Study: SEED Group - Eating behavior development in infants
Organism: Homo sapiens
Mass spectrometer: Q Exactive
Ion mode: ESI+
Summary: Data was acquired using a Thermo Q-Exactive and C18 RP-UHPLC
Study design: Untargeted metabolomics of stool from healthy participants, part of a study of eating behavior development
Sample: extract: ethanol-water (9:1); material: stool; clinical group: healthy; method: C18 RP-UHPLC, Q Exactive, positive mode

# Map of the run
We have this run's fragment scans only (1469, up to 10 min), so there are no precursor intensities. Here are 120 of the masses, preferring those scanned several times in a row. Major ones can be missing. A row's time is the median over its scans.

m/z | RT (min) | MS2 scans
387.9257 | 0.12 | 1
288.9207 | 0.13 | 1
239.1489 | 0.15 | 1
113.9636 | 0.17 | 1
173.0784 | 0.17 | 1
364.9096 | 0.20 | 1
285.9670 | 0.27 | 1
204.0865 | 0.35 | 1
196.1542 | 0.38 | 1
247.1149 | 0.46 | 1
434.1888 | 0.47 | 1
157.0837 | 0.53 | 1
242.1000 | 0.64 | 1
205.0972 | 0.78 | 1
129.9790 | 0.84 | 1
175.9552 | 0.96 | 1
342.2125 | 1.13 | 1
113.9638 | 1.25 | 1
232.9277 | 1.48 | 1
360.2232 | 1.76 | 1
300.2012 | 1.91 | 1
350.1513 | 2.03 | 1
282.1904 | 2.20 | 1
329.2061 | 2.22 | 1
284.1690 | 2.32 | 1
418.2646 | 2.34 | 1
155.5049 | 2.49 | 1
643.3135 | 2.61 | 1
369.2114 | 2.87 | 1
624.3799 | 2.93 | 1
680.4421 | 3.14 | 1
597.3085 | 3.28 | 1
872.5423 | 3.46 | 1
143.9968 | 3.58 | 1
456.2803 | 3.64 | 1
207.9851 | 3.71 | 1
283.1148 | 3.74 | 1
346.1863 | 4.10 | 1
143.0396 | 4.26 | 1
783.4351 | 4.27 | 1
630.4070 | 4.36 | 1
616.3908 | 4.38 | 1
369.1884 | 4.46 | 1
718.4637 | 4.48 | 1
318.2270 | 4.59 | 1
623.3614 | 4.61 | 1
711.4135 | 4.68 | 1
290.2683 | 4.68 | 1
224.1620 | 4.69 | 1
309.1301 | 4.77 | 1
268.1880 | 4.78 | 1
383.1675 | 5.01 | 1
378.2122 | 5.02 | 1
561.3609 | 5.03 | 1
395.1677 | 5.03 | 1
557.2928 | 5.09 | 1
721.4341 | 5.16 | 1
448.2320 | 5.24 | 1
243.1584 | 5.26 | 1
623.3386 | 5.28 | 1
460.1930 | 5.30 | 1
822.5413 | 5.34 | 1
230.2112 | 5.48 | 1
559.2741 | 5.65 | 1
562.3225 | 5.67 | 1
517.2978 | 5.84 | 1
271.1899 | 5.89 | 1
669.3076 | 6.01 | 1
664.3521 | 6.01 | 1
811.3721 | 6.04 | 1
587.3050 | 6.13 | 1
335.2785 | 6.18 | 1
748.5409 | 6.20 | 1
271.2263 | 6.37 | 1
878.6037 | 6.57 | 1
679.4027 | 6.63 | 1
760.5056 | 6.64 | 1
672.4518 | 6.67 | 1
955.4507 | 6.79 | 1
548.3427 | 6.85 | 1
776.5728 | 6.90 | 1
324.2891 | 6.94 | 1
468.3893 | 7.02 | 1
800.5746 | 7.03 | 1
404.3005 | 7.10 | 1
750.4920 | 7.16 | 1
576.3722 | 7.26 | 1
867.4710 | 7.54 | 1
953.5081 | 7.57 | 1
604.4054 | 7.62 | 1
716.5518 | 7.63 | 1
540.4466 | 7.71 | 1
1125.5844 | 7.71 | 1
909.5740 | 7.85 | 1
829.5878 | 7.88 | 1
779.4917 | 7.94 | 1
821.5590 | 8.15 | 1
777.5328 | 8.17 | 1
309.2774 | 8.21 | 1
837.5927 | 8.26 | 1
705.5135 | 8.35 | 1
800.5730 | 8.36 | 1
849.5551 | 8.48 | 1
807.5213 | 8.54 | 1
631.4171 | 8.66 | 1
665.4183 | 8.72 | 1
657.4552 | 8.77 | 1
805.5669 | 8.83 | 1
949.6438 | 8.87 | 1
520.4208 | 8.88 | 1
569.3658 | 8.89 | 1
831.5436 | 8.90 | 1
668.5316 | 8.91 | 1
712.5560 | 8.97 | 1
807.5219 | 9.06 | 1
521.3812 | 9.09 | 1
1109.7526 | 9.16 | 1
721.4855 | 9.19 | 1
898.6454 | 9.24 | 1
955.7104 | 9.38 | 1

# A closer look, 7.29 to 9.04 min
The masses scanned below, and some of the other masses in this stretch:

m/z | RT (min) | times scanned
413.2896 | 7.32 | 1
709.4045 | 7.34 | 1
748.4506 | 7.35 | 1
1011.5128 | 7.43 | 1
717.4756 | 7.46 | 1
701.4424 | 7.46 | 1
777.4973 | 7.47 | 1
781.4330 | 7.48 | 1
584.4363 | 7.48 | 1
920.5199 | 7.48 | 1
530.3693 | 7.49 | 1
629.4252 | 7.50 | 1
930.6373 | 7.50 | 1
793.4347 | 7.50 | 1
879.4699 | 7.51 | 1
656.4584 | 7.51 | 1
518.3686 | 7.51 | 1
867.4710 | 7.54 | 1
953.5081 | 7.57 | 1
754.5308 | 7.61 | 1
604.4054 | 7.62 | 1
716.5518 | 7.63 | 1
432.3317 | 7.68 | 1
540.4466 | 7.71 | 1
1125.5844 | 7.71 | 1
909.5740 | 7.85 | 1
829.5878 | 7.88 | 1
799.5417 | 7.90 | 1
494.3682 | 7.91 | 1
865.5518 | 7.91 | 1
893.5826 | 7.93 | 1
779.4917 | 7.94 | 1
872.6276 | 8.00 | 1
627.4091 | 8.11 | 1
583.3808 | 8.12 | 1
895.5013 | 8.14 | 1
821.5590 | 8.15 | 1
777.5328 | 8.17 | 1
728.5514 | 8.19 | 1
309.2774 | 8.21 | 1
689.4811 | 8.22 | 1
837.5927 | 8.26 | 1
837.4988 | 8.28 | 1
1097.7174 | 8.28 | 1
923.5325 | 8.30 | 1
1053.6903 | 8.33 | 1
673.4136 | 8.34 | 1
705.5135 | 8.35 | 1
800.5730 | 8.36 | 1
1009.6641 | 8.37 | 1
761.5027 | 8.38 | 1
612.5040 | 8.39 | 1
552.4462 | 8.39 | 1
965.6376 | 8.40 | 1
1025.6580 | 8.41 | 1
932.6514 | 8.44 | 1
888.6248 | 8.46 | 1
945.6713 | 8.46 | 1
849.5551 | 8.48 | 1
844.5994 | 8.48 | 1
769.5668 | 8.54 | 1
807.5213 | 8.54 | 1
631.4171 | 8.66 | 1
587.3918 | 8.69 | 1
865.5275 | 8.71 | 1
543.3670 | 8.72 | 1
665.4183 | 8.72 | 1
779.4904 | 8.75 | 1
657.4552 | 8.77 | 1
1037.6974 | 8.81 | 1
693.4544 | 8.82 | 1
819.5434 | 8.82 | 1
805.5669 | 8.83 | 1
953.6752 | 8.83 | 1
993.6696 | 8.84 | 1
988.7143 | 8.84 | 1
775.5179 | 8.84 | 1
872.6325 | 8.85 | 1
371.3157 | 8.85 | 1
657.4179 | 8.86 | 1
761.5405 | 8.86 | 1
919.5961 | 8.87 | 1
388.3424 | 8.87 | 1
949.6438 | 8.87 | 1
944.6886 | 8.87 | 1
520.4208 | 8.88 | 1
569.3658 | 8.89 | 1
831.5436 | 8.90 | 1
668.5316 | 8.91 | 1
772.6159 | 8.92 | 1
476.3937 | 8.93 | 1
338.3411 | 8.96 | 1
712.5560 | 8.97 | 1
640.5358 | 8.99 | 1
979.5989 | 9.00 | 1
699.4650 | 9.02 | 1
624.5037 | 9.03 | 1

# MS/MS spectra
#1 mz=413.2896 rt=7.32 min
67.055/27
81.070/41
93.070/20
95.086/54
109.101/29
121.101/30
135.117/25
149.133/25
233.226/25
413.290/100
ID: Tentative composition C23H41O6+. Confidence 0.64.
Peaks: 67.055: C5H7+; 81.070: C6H9+; 93.070: C7H9+; 95.086: C7H11+; 109.101: C8H13+; 121.101: C9H13+; 135.117: C10H15+; 149.133: C11H17+; 233.226: C17H29+; 413.290: precursor
Possible structures for C23H40O6 [M+H]+ (probability): 2,4-diacetyloxyheptadec-16-enyl acetate, C=CCCCCCCCCCCCC(CC(COC(C)=O)OC(C)=O)OC(C)=O, p=0.22; something else, p=0.78

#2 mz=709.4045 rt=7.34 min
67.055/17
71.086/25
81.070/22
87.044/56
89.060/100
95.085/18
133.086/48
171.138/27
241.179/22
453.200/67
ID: By mass alone: 171.138 C10H19O2+, 95.085 C7H11+, 89.060 C4H9O2+, 87.044 C4H7O2+, 81.070 C6H9+, 71.086 C5H11+, 67.055 C5H7+. Commonly read as 89.060 (polyethylene glycol unit), though other structures fit. Candidate ion formulas, none certain: C40H57N2O9+, score 0.09. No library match.

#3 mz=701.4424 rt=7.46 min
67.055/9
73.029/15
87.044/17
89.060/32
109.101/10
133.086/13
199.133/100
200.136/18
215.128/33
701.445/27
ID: Ion C35H66NaO12+, likely [M+Na]+ of C35H66O12; structure open. This ion alone may not settle the call. Confidence 0.75.
Peaks: 67.055: C5H7+; 73.029: C3H5O2+; 87.044: C4H7O2+; 89.060: C4H9O2+; 109.101: C8H13+; 199.133: C11H19O3+; 215.128: C11H19O4+; 701.445: precursor

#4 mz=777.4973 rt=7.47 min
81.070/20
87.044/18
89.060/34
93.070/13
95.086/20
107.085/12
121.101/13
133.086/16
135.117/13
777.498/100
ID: Tentatively CCCCCCCC(=O)OCCOCCOCCOCCOCCOCCOCCOCCOCCOCCOCCOC(=O)CCCCCCC or a related isomer (C38H74O14, [M+Na]+). This ion alone may not settle the call. Confidence 0.51.
Peaks: 81.070: C6H9+; 87.044: C4H7O2+; 89.060: C4H9O2+; 93.070: C7H9+; 95.086: C7H11+; 107.085: C8H11+; 121.101: C9H13+; 135.117: C10H15+; 777.498: precursor

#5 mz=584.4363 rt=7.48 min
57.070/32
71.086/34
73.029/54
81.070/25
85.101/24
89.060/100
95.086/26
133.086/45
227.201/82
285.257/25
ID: Ion C29H62NO10+, likely [M+NH4]+ of C29H58O10; structure open. Confidence 0.85. Likely class: Carboxylic acids and derivatives. A better scan would help confirm this.
Peaks: 57.070: C4H9+; 71.086: C5H11+; 73.029: C3H5O2+; 81.070: C6H9+; 85.101: C6H13+; 89.060: C4H9O2+; 95.086: C7H11+; 227.201: C14H27O2+; 285.257: C21H33+
Possible structures for C29H58O10 [M+NH4]+ (probability): CCCCCCCCCCCCCOCCOCCOCCOCCOCCOCCOCCOCC(=O)O, p=0.33; something else, p=0.67

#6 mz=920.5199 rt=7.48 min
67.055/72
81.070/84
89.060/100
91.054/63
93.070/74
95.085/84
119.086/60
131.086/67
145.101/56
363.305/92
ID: Tentative composition C45H78NO18+. Confidence 0.56.
Peaks: 67.055: C5H7+; 81.070: C6H9+; 89.060: C4H9O2+; 91.054: C7H7+; 93.070: C7H9+; 95.085: C7H11+; 119.086: C9H11+; 131.086: C10H11+; 145.101: C11H13+; 363.305: C27H39+

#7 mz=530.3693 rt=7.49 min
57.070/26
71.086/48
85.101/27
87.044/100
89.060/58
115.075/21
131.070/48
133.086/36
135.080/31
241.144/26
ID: Tentative composition C28H52NO8+. Confidence 0.51.
Peaks: 57.070: C4H9+; 71.086: C5H11+; 85.101: C6H13+; 87.044: C4H7O2+; 115.075: C6H11O2+; 131.070: C6H11O3+; 135.080: C9H11O+; 241.144: C13H21O4+

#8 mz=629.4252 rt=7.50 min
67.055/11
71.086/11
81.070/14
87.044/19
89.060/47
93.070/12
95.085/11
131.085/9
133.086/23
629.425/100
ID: Tentative composition C32H62NaO10+. This ion alone may not settle the call. Confidence 0.65.
Peaks: 67.055: C5H7+; 71.086: C5H11+; 81.070: C6H9+; 87.044: C4H7O2+; 89.060: C4H9O2+; 93.070: C7H9+; 95.085: C7H11+; 131.085: C10H11+; 629.425: precursor

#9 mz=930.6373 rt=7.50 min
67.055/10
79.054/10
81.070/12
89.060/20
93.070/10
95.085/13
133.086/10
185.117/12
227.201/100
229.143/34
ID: Ion C46H92NO17+, likely [M+NH4]+ of C46H88O17; structure open. Confidence 0.71.
Peaks: 67.055: C5H7+; 79.054: C6H7+; 81.070: C6H9+; 89.060: C4H9O2+; 93.070: C7H9+; 95.085: C7H11+; 185.117: C10H17O3+; 227.201: C14H27O2+; 229.143: C12H21O4+
Possible structures for C46H88O17 [M+NH4]+ (probability): CCCCCCCCCCCC(=O)OCCOCCOCCOCCOCCOCCOCCOCCOCCOCCOCCOCCOC(=O)CCCCCCCCC(=O)O (in silico), p=0.21; something else, p=0.79

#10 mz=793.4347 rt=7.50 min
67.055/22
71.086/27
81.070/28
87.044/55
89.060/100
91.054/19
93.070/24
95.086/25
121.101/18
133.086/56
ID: By mass alone: 121.101 C9H13+, 95.086 C7H11+, 93.070 C7H9+, 91.054 C7H7+, 89.060 C4H9O2+, 87.044 C4H7O2+, 81.070 C6H9+, 71.086 C5H11+, 67.055 C5H7+. Commonly read as 91.054 (benzyl or tropylium), 89.060 (polyethylene glycol unit), though other structures fit. Formula: undetermined. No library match.

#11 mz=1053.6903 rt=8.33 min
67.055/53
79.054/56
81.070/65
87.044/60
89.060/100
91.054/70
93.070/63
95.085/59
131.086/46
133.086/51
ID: Tentative composition C52H102NaO19+. This ion alone may not settle the call. Confidence 0.74.
Peaks: 67.055: C5H7+; 79.054: C6H7+; 81.070: C6H9+; 87.044: C4H7O2+; 89.060: C4H9O2+; 91.054: C7H7+; 93.070: C7H9+; 95.085: C7H11+; 131.086: C10H11+

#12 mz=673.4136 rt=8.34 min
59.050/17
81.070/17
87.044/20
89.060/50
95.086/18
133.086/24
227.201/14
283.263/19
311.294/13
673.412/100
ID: By mass alone: 95.086 C7H11+, 89.060 C4H9O2+, 87.044 C4H7O2+, 81.070 C6H9+, 59.050 C3H7O+. Commonly read as 89.060 (polyethylene glycol unit), though other structures fit. Candidate ion formulas, none certain: C35H61O12+, score 0.26. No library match.

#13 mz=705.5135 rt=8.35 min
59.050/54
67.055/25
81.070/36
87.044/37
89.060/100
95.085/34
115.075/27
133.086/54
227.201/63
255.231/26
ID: Tentative composition C36H74NaO11+. This ion alone may not settle the call. Confidence 0.69.
Peaks: 59.050: C3H7O+; 67.055: C5H7+; 81.070: C6H9+; 87.044: C4H7O2+; 89.060: C4H9O2+; 95.085: C7H11+; 115.075: C6H11O2+; 227.201: C14H27O2+; 255.231: C16H31O2+

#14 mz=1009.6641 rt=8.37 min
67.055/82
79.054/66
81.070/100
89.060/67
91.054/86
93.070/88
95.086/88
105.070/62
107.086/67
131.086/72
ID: By mass alone: 131.086 C10H11+, 107.086 C8H11+, 105.070 C8H9+, 95.086 C7H11+, 93.070 C7H9+, 91.054 C7H7+, 89.060 C4H9O2+, 81.070 C6H9+, 79.054 C6H7+, 67.055 C5H7+. Commonly read as 91.054 (benzyl or tropylium), 89.060 (polyethylene glycol unit), though other structures fit. Formula: undetermined. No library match.

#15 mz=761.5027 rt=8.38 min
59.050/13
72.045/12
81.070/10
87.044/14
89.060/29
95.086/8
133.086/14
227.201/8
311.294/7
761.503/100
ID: [M+Na]+ of C38H74O13; probably CCCCCCCCCCCCCCCCCC(=O)OCCOCCOCCOCCOCCOCCOCCOCCOCCOCC(=O)O or a near isomer. A better scan would help confirm this. Confidence 0.70.
Peaks: 59.050: C3H7O+; 81.070: C6H9+; 87.044: C4H7O2+; 89.060: C4H9O2+; 95.086: C7H11+; 227.201: C14H27O2+; 311.294: C20H39O2+; 761.503: precursor

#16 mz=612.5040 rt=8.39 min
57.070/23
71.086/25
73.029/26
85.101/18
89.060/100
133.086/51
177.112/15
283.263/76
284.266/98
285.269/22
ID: Tentatively CCCCCCCCCCCCCCCCOCCOCCOCCOCCOCCOCCOCCOCCO or a related isomer (C32H66O9, [M+NH4]+). Confidence 0.52.
Peaks: 57.070: C4H9+; 71.086: C5H11+; 73.029: C3H5O2+; 85.101: C6H13+; 283.263: C18H35O2+
Possible structures for C32H66O9 [M+NH4]+ (probability): CCCCCCCCCCCCCCCCOCCOCCOCCOCCOCCOCCOCCOCCO, p=0.38; something else, p=0.62

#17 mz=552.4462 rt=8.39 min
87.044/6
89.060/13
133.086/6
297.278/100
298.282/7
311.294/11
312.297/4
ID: Ion C29H62NO8+, likely [M+NH4]+ of C29H58O8; structure open. Confidence 0.96.
Peaks: 87.044: C4H7O2+; 297.278: C19H37O2+
Possible structures for C29H58O8 [M+NH4]+ (probability): CCCCCCCCCCCCCCCCC(=O)OCCOCCOCCOCCOCCOCCO (in silico), p=0.12; something else, p=0.88

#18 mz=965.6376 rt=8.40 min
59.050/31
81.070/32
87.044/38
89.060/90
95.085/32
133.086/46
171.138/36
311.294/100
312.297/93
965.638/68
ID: By mass alone: 171.138 C10H19O2+, 95.085 C7H11+, 89.060 C4H9O2+, 87.044 C4H7O2+, 81.070 C6H9+, 59.050 C3H7O+. Commonly read as 89.060 (polyethylene glycol unit), though other structures fit. Formula: undetermined. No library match.

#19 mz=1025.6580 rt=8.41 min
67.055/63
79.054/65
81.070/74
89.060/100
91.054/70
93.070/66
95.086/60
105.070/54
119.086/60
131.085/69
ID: By mass alone: 131.085 C10H11+, 119.086 C9H11+, 105.070 C8H9+, 95.086 C7H11+, 93.070 C7H9+, 91.054 C7H7+, 89.060 C4H9O2+, 81.070 C6H9+, 79.054 C6H7+, 67.055 C5H7+. Commonly read as 91.054 (benzyl or tropylium), 89.060 (polyethylene glycol unit), though other structures fit. Formula: undetermined. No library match.

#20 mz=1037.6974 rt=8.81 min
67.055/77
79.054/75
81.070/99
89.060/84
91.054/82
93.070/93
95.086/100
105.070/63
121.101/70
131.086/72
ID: By mass alone: 131.086 C10H11+, 121.101 C9H13+, 105.070 C8H9+, 95.086 C7H11+, 93.070 C7H9+, 91.054 C7H7+, 89.060 C4H9O2+, 81.070 C6H9+, 79.054 C6H7+, 67.055 C5H7+. Commonly read as 91.054 (benzyl or tropylium), 89.060 (polyethylene glycol unit), though other structures fit. Formula: undetermined. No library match.

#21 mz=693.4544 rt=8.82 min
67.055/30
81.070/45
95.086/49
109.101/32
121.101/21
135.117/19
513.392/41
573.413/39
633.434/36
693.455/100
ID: Ion C37H66NaO10+, likely [M+Na]+ of C37H66O10; structure open. Confidence 0.78.
Peaks: 67.055: C5H7+; 81.070: C6H9+; 95.086: C7H11+; 109.101: C8H13+; 121.101: C9H13+; 135.117: C10H15+; 513.392: C31H54NaO4+; 633.434: C35H62NaO8+ (loss of C2H4O2); 693.455: precursor

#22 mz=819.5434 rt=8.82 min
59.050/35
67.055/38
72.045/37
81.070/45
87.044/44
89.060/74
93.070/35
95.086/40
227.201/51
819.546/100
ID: By mass alone: 95.086 C7H11+, 93.070 C7H9+, 89.060 C4H9O2+, 87.044 C4H7O2+, 81.070 C6H9+, 72.045 C3H6NO+, 67.055 C5H7+, 59.050 C3H7O+. Commonly read as 89.060 (polyethylene glycol unit), though other structures fit. Formula: undetermined. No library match.

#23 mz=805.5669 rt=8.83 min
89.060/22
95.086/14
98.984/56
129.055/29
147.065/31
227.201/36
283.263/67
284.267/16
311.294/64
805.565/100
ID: By mass alone: 147.065 C6H11O4+, 129.055 C6H9O3+, 95.086 C7H11+, 89.060 C4H9O2+. Commonly read as 89.060 (polyethylene glycol unit), though other structures fit. Formula: undetermined. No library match.

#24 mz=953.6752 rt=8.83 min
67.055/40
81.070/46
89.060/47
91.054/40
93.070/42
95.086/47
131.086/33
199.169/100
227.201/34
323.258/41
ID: Ion C48H98NaO16+, likely [M+Na]+ of C48H98O16; structure open. This ion alone may not settle the call. Confidence 0.76.
Peaks: 67.055: C5H7+; 81.070: C6H9+; 89.060: C4H9O2+; 91.054: C7H7+; 93.070: C7H9+; 95.086: C7H11+; 131.086: C10H11+; 199.169: C12H23O2+; 227.201: C14H27O2+; 323.258: C20H35O3+

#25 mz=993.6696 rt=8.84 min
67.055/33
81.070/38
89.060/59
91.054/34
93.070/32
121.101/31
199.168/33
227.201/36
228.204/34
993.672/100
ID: Ion C50H98NaO17+, likely [M+Na]+ of C50H98O17; structure open. This ion alone may not settle the call. Confidence 0.70.
Peaks: 67.055: C5H7+; 81.070: C6H9+; 89.060: C4H9O2+; 91.054: C7H7+; 93.070: C7H9+; 121.101: C9H13+; 199.168: C12H23O2+; 227.201: C14H27O2+; 993.672: precursor

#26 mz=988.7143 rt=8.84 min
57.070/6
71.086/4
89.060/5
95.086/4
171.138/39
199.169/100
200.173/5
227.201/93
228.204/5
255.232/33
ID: Elutes with scan 25, and together they fit one molecule, C50H98O17, as [M+Na]+ there and [M+NH4]+ here. The ion is then C50H102NO17+.
Peaks: 57.070: C4H9+; 89.060: C4H9O2+; 95.086: C7H11+; 171.138: C10H19O2+; 199.169: C12H23O2+; 227.201: C14H27O2+; 255.232: C16H31O2+
Possible structures for C50H98O17 [M+NH4]+ (probability): CCCCCCCCCCCC(=O)OCCOCCOCCOCCOCCOCCOCCOCCOCCOCCOCCOCCOCCOCCOC(=O)CCCCCCCCC (in silico), p=0.16; something else, p=0.84

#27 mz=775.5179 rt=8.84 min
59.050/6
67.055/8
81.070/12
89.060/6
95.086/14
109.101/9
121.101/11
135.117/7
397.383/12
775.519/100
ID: By mass alone: 135.117 C10H15+, 121.101 C9H13+, 109.101 C8H13+, 95.086 C7H11+, 89.060 C4H9O2+, 81.070 C6H9+, 67.055 C5H7+, 59.050 C3H7O+. Commonly read as 89.060 (polyethylene glycol unit), though other structures fit. Formula: undetermined. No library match.

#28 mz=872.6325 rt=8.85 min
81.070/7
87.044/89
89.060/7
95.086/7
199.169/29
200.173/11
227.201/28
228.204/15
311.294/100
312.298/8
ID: Tentative composition C44H90NO15+. Confidence 0.56.
Peaks: 81.070: C6H9+; 87.044: C4H7O2+; 89.060: C4H9O2+; 95.086: C7H11+; 199.169: C12H23O2+; 227.201: C14H27O2+; 311.294: C20H39O2+
Possible structures for C44H86O15 [M+NH4]+ (probability): CCCCCCCCCCCCCCCCCC(=O)OCCOCCOCCOCCOCCOCCOCCOCCOCCOCCOCCOCCOC(C)=O, p=0.43; something else, p=0.57

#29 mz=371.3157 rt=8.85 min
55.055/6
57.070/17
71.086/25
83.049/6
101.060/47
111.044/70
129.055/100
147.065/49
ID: [M+H]+, C22H42O4, CCCCC(CC)COC(=O)CCCCC(=O)OCC(CC)CCCC, Di(2-ethylhexyl) adipate [level 2] No standard was run, so an isomer is possible. Belongs to Lipids and lipid-like molecules > Fatty Acyls.
Peaks: 55.055: C4H7+; 57.070: C4H9+ (piece *CCCC); 71.086: C5H11+; 83.049: C5H7O+; 101.060: C5H9O2+; 111.044: C6H7O2+; 129.055: C6H9O3+; 147.065: C6H11O4+

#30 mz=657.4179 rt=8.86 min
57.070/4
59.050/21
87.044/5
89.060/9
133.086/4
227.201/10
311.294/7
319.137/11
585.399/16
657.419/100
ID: By mass alone: 89.060 C4H9O2+, 87.044 C4H7O2+, 59.050 C3H7O+, 57.070 C4H9+. Commonly read as 89.060 (polyethylene glycol unit), though other structures fit. Candidate ion formulas, none certain: C33H62NaO11+, score 0.08. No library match.

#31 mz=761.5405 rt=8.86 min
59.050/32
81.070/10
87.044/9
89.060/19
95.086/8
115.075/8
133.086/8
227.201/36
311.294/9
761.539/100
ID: By mass alone: 115.075 C6H11O2+, 95.086 C7H11+, 89.060 C4H9O2+, 87.044 C4H7O2+, 81.070 C6H9+, 59.050 C3H7O+. Commonly read as 89.060 (polyethylene glycol unit), though other structures fit. Formula: undetermined. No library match.

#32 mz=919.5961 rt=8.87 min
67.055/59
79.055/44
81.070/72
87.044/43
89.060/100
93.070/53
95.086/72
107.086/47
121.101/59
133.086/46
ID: By mass alone: 121.101 C9H13+, 107.086 C8H11+, 95.086 C7H11+, 93.070 C7H9+, 89.060 C4H9O2+, 87.044 C4H7O2+, 81.070 C6H9+, 79.055 C6H7+, 67.055 C5H7+. Commonly read as 89.060 (polyethylene glycol unit), though other structures fit. Formula: undetermined. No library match.

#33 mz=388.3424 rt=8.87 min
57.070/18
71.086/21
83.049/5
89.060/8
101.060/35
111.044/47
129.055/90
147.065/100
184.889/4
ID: Comes out with scan 29, and together they fit one molecule, C22H42O4, as [M+H]+ there and [M+NH4]+ here. [M+NH4]+ of C22H42O4: Di(2-ethylhexyl) adipate, CCCCC(CC)COC(=O)CCCCC(=O)OCC(CC)CCCC. Confidence 0.93. Likely class: Fatty Acyls.
Peaks: 57.070: C4H9+ (piece *CCCC); 71.086: C5H11+; 83.049: C5H7O+; 101.060: C5H9O2+; 111.044: C6H7O2+; 129.055: C6H9O3+; 147.065: C6H11O4+
Possible structures for C22H42O4 [M+NH4]+ (probability): Di(2-ethylhexyl) adipate, CCCCC(CC)COC(=O)CCCCC(=O)OCC(CC)CCCC, p=0.93; something else, p=0.07

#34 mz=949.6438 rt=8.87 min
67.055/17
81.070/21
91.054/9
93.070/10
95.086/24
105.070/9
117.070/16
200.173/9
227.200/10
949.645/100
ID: Ion C48H94NaO16+, likely [M+Na]+ of C48H94O16; structure open. This ion alone may not settle the call. Confidence 0.82.
Peaks: 67.055: C5H7+; 81.070: C6H9+; 91.054: C7H7+; 93.070: C7H9+; 95.086: C7H11+; 105.070: C8H9+; 117.070: C9H9+; 227.200: C14H27O2+; 949.645: precursor

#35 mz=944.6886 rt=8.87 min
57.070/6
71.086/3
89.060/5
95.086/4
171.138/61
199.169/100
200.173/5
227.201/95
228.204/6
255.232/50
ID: Appears at about the same time as scan 34, and together they fit one molecule, C48H94O16, as [M+Na]+ there and [M+NH4]+ here. The ion is then C48H98NO16+.
Peaks: 57.070: C4H9+; 89.060: C4H9O2+; 171.138: C10H19O2+; 199.169: C12H23O2+; 227.201: C14H27O2+; 255.232: C16H31O2+
Possible structures for C48H94O16 [M+NH4]+ (probability): CCCCCCCCCCCCCC(=O)OCCOCCOCCOCCOCCOCCOCCOCCOCCOCCOCCOCCOCCOC(=O)CCCCCCC (in silico), p=0.11; CCCCCCCCCCCC(=O)OCCOCCOCCOCCOCCOCCOCCOCCOCCOCCOCCOCCOCCOC(=O)CCCCCCCCC (in silico), p=0.10; something else, p=0.79

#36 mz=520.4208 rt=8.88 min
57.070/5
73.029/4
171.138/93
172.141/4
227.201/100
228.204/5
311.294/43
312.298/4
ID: Tentatively CCCCCCCCCCCC(=O)OCCOCCOCCOCCOC(=O)CCCCCCC or a related isomer (C28H54O7, [M+NH4]+). Confidence 0.52.
Peaks: 57.070: C4H9+; 73.029: C3H5O2+; 171.138: C10H19O2+; 227.201: C14H27O2+; 311.294: C20H39O2+
Possible structures for C28H54O7 [M+NH4]+ (probability): CCCCCCCCCCCC(=O)OCCOCCOCCOCCOC(=O)CCCCCCC, p=0.35; CCCCCCCCCCCC(=O)OCCOCCOCCOCCOC(=O)C(CC)CCCC, p=0.24; something else, p=0.41

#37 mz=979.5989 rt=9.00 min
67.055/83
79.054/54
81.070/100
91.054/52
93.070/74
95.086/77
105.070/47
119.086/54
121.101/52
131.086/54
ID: Level 3: related to the [M+H]+ ion of Kanchanamycin A, CC1=CC=CC(C)C(C(C)CCCC=CCCCNC(N)=O)OC(=O)C=CC=CC(C)C(O)CC(O)C(C)C(O)CCC(C)C(O)CC2(O)OC(CC(OC(=O)CC(=O)O)CC(O)CC(O)CC1O)CC(O)C2O, with -C6H4 (-76.0313 Da). Likely C48H86N2O18, observed as [M+H]+. The scaffold is a hypothesis.
Peaks: 67.055: C5H7+; 79.054: C6H7+; 81.070: C6H9+; 91.054: C7H7+; 93.070: C7H9+; 95.086: C7H11+; 105.070: C8H9+; 119.086: C9H11+; 121.101: C9H13+; 131.086: C10H11+

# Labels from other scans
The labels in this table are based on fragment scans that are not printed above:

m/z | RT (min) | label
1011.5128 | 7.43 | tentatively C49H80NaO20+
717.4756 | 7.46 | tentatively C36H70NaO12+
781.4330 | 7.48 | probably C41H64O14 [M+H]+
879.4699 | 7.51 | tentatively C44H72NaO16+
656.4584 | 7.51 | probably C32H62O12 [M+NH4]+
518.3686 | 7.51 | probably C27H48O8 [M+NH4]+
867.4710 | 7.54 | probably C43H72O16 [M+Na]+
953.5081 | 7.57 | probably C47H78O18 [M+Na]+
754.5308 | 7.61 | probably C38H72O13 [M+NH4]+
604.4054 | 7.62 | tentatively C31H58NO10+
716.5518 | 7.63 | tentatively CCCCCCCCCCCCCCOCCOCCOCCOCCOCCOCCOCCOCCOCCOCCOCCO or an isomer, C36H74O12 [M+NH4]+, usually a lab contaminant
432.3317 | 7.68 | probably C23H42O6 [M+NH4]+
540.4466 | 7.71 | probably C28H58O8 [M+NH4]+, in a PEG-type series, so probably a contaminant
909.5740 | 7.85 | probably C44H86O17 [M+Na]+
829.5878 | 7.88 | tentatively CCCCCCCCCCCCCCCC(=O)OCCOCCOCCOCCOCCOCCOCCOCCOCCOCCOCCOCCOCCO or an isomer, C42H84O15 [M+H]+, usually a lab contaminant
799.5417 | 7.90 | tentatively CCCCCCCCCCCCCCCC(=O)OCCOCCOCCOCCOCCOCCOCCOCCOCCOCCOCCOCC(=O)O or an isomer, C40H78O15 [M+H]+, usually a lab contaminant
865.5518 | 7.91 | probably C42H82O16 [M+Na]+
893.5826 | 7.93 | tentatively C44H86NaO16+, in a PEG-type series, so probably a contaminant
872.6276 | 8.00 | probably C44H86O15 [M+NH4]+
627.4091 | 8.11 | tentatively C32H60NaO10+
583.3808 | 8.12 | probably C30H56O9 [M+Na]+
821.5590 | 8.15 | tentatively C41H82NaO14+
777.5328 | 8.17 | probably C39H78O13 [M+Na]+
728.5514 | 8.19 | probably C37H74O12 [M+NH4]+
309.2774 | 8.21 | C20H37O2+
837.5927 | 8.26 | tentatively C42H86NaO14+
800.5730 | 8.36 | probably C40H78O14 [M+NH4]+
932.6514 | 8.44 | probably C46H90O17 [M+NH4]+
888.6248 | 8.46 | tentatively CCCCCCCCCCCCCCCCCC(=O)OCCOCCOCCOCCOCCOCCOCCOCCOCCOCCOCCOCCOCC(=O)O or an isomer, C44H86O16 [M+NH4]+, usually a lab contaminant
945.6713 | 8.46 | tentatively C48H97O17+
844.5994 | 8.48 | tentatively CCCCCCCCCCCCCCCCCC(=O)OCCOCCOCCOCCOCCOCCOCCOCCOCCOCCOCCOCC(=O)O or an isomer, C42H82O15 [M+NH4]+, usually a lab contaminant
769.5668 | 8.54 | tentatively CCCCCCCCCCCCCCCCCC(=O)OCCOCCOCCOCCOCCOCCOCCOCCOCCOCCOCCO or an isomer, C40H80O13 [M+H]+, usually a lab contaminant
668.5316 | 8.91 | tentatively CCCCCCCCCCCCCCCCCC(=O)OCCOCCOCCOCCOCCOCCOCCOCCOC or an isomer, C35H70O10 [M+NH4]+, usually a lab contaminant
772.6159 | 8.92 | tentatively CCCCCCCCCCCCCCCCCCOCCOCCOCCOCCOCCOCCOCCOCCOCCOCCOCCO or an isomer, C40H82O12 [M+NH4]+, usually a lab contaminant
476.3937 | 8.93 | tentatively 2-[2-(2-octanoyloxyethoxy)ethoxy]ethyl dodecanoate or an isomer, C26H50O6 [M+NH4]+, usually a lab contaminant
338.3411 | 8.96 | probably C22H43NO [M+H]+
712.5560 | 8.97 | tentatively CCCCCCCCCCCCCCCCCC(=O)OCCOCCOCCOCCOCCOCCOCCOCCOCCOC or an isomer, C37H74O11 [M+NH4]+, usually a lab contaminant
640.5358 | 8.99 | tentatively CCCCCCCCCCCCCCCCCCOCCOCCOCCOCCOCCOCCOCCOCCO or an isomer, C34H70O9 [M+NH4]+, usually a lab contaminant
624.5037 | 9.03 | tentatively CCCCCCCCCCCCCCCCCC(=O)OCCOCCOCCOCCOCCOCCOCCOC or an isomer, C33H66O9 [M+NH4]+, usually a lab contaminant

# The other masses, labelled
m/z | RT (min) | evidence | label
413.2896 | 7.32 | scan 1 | tentatively C23H41O6+
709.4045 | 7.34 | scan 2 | unassigned
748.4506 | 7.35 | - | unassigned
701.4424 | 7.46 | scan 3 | probably C35H66O12 [M+Na]+
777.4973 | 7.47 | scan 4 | tentatively CCCCCCCC(=O)OCCOCCOCCOCCOCCOCCOCCOCCOCCOCCOCCOC(=O)CCCCCCC or an isomer, C38H74O14 [M+Na]+, usually a lab contaminant
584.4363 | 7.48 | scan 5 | probably C29H58O10 [M+NH4]+
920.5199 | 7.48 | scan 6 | tentatively C45H78NO18+
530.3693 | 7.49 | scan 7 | tentatively C28H52NO8+
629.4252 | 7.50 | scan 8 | tentatively C32H62NaO10+
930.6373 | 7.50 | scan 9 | probably C46H88O17 [M+NH4]+
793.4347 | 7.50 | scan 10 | unassigned
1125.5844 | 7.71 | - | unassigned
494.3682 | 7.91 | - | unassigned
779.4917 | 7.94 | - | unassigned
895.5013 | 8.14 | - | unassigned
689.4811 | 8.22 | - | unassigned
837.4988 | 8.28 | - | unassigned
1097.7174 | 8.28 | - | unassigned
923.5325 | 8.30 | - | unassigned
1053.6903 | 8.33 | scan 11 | tentatively C52H102NaO19+
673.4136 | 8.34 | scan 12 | unassigned
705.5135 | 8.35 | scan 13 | tentatively C36H74NaO11+
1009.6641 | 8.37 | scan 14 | unassigned
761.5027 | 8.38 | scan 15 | likely CCCCCCCCCCCCCCCCCC(=O)OCCOCCOCCOCCOCCOCCOCCOCCOCCOCC(=O)O or an isomer, C38H74O13 [M+Na]+, usually a lab contaminant
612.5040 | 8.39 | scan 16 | tentatively CCCCCCCCCCCCCCCCOCCOCCOCCOCCOCCOCCOCCOCCO or an isomer, C32H66O9 [M+NH4]+, usually a lab contaminant
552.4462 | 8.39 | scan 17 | probably C29H58O8 [M+NH4]+
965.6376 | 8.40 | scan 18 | unassigned
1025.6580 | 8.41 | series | probably a PEG-type polymer or detergent, in a series with steps of C2H4O
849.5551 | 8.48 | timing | probably [M+Na]+ of the molecule that gives 844.5994 (C42H82O15), usually a lab contaminant
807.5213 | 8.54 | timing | probably [M+K]+ of the molecule that gives 769.5668 (C40H80O13), usually a lab contaminant
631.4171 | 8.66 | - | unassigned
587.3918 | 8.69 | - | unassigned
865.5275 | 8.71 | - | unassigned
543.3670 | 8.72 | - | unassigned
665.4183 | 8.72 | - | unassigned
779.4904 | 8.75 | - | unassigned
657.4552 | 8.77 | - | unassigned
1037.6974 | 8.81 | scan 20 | unassigned
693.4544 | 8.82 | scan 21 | probably C37H66O10 [M+Na]+
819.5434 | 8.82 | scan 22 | unassigned
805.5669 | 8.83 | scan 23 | unassigned
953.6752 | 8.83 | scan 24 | probably C48H98O16 [M+Na]+
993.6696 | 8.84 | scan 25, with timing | probably [M+Na]+ of the molecule that gives 988.7143 (C50H98O17)
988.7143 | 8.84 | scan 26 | probably C50H98O17 [M+NH4]+
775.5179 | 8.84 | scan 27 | unassigned
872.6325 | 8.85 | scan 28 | tentatively C44H90NO15+
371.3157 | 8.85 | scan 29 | putatively Di(2-ethylhexyl) adipate, C22H42O4 [M+H]+, usually a lab contaminant
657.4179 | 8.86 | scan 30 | unassigned
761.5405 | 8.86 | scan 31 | unassigned
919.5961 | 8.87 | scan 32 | unassigned
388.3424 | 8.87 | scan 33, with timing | probably [M+NH4]+ of the molecule that gives 371.3157 (putatively Di(2-ethylhexyl) adipate), usually a lab contaminant
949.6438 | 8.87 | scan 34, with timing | probably [M+Na]+ of the molecule that gives 944.6886 (C48H94O16)
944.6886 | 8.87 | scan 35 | probably C48H94O16 [M+NH4]+
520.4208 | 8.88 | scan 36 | tentatively CCCCCCCCCCCC(=O)OCCOCCOCCOCCOC(=O)CCCCCCC or an isomer, C28H54O7 [M+NH4]+, usually a lab contaminant
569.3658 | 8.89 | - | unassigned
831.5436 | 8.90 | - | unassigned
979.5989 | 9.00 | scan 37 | probably C48H86N2O18 [M+H]+
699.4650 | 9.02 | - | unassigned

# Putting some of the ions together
- At 8.48 min, 2 masses probably come from one molecule, tentatively CCCCCCCCCCCCCCCCCC(=O)OCCOCCOCCOCCOCCOCCOCCOCCOCCOCCOCCOCC(=O)O or an isomer (C42H82O15), usually a lab contaminant: 844.5994 [M+NH4]+ and 849.5551 [M+Na]+.
- At 8.54 min, 2 masses probably come from one molecule, tentatively CCCCCCCCCCCCCCCCCC(=O)OCCOCCOCCOCCOCCOCCOCCOCCOCCOCCOCCO or an isomer (C40H80O13), usually a lab contaminant: 769.5668 [M+H]+ and 807.5213 [M+K]+.
- At 8.84 min, 2 masses probably come from one molecule, C50H98O17: 988.7143 [M+NH4]+ and 993.6696 [M+Na]+.
- At 8.85 min, 2 masses probably come from one molecule, putatively Di(2-ethylhexyl) adipate (C22H42O4), usually a lab contaminant: 371.3157 [M+H]+ and 388.3424 [M+NH4]+.
- At 8.87 min, 2 masses probably come from one molecule, C48H94O16: 944.6886 [M+NH4]+ and 949.6438 [M+Na]+.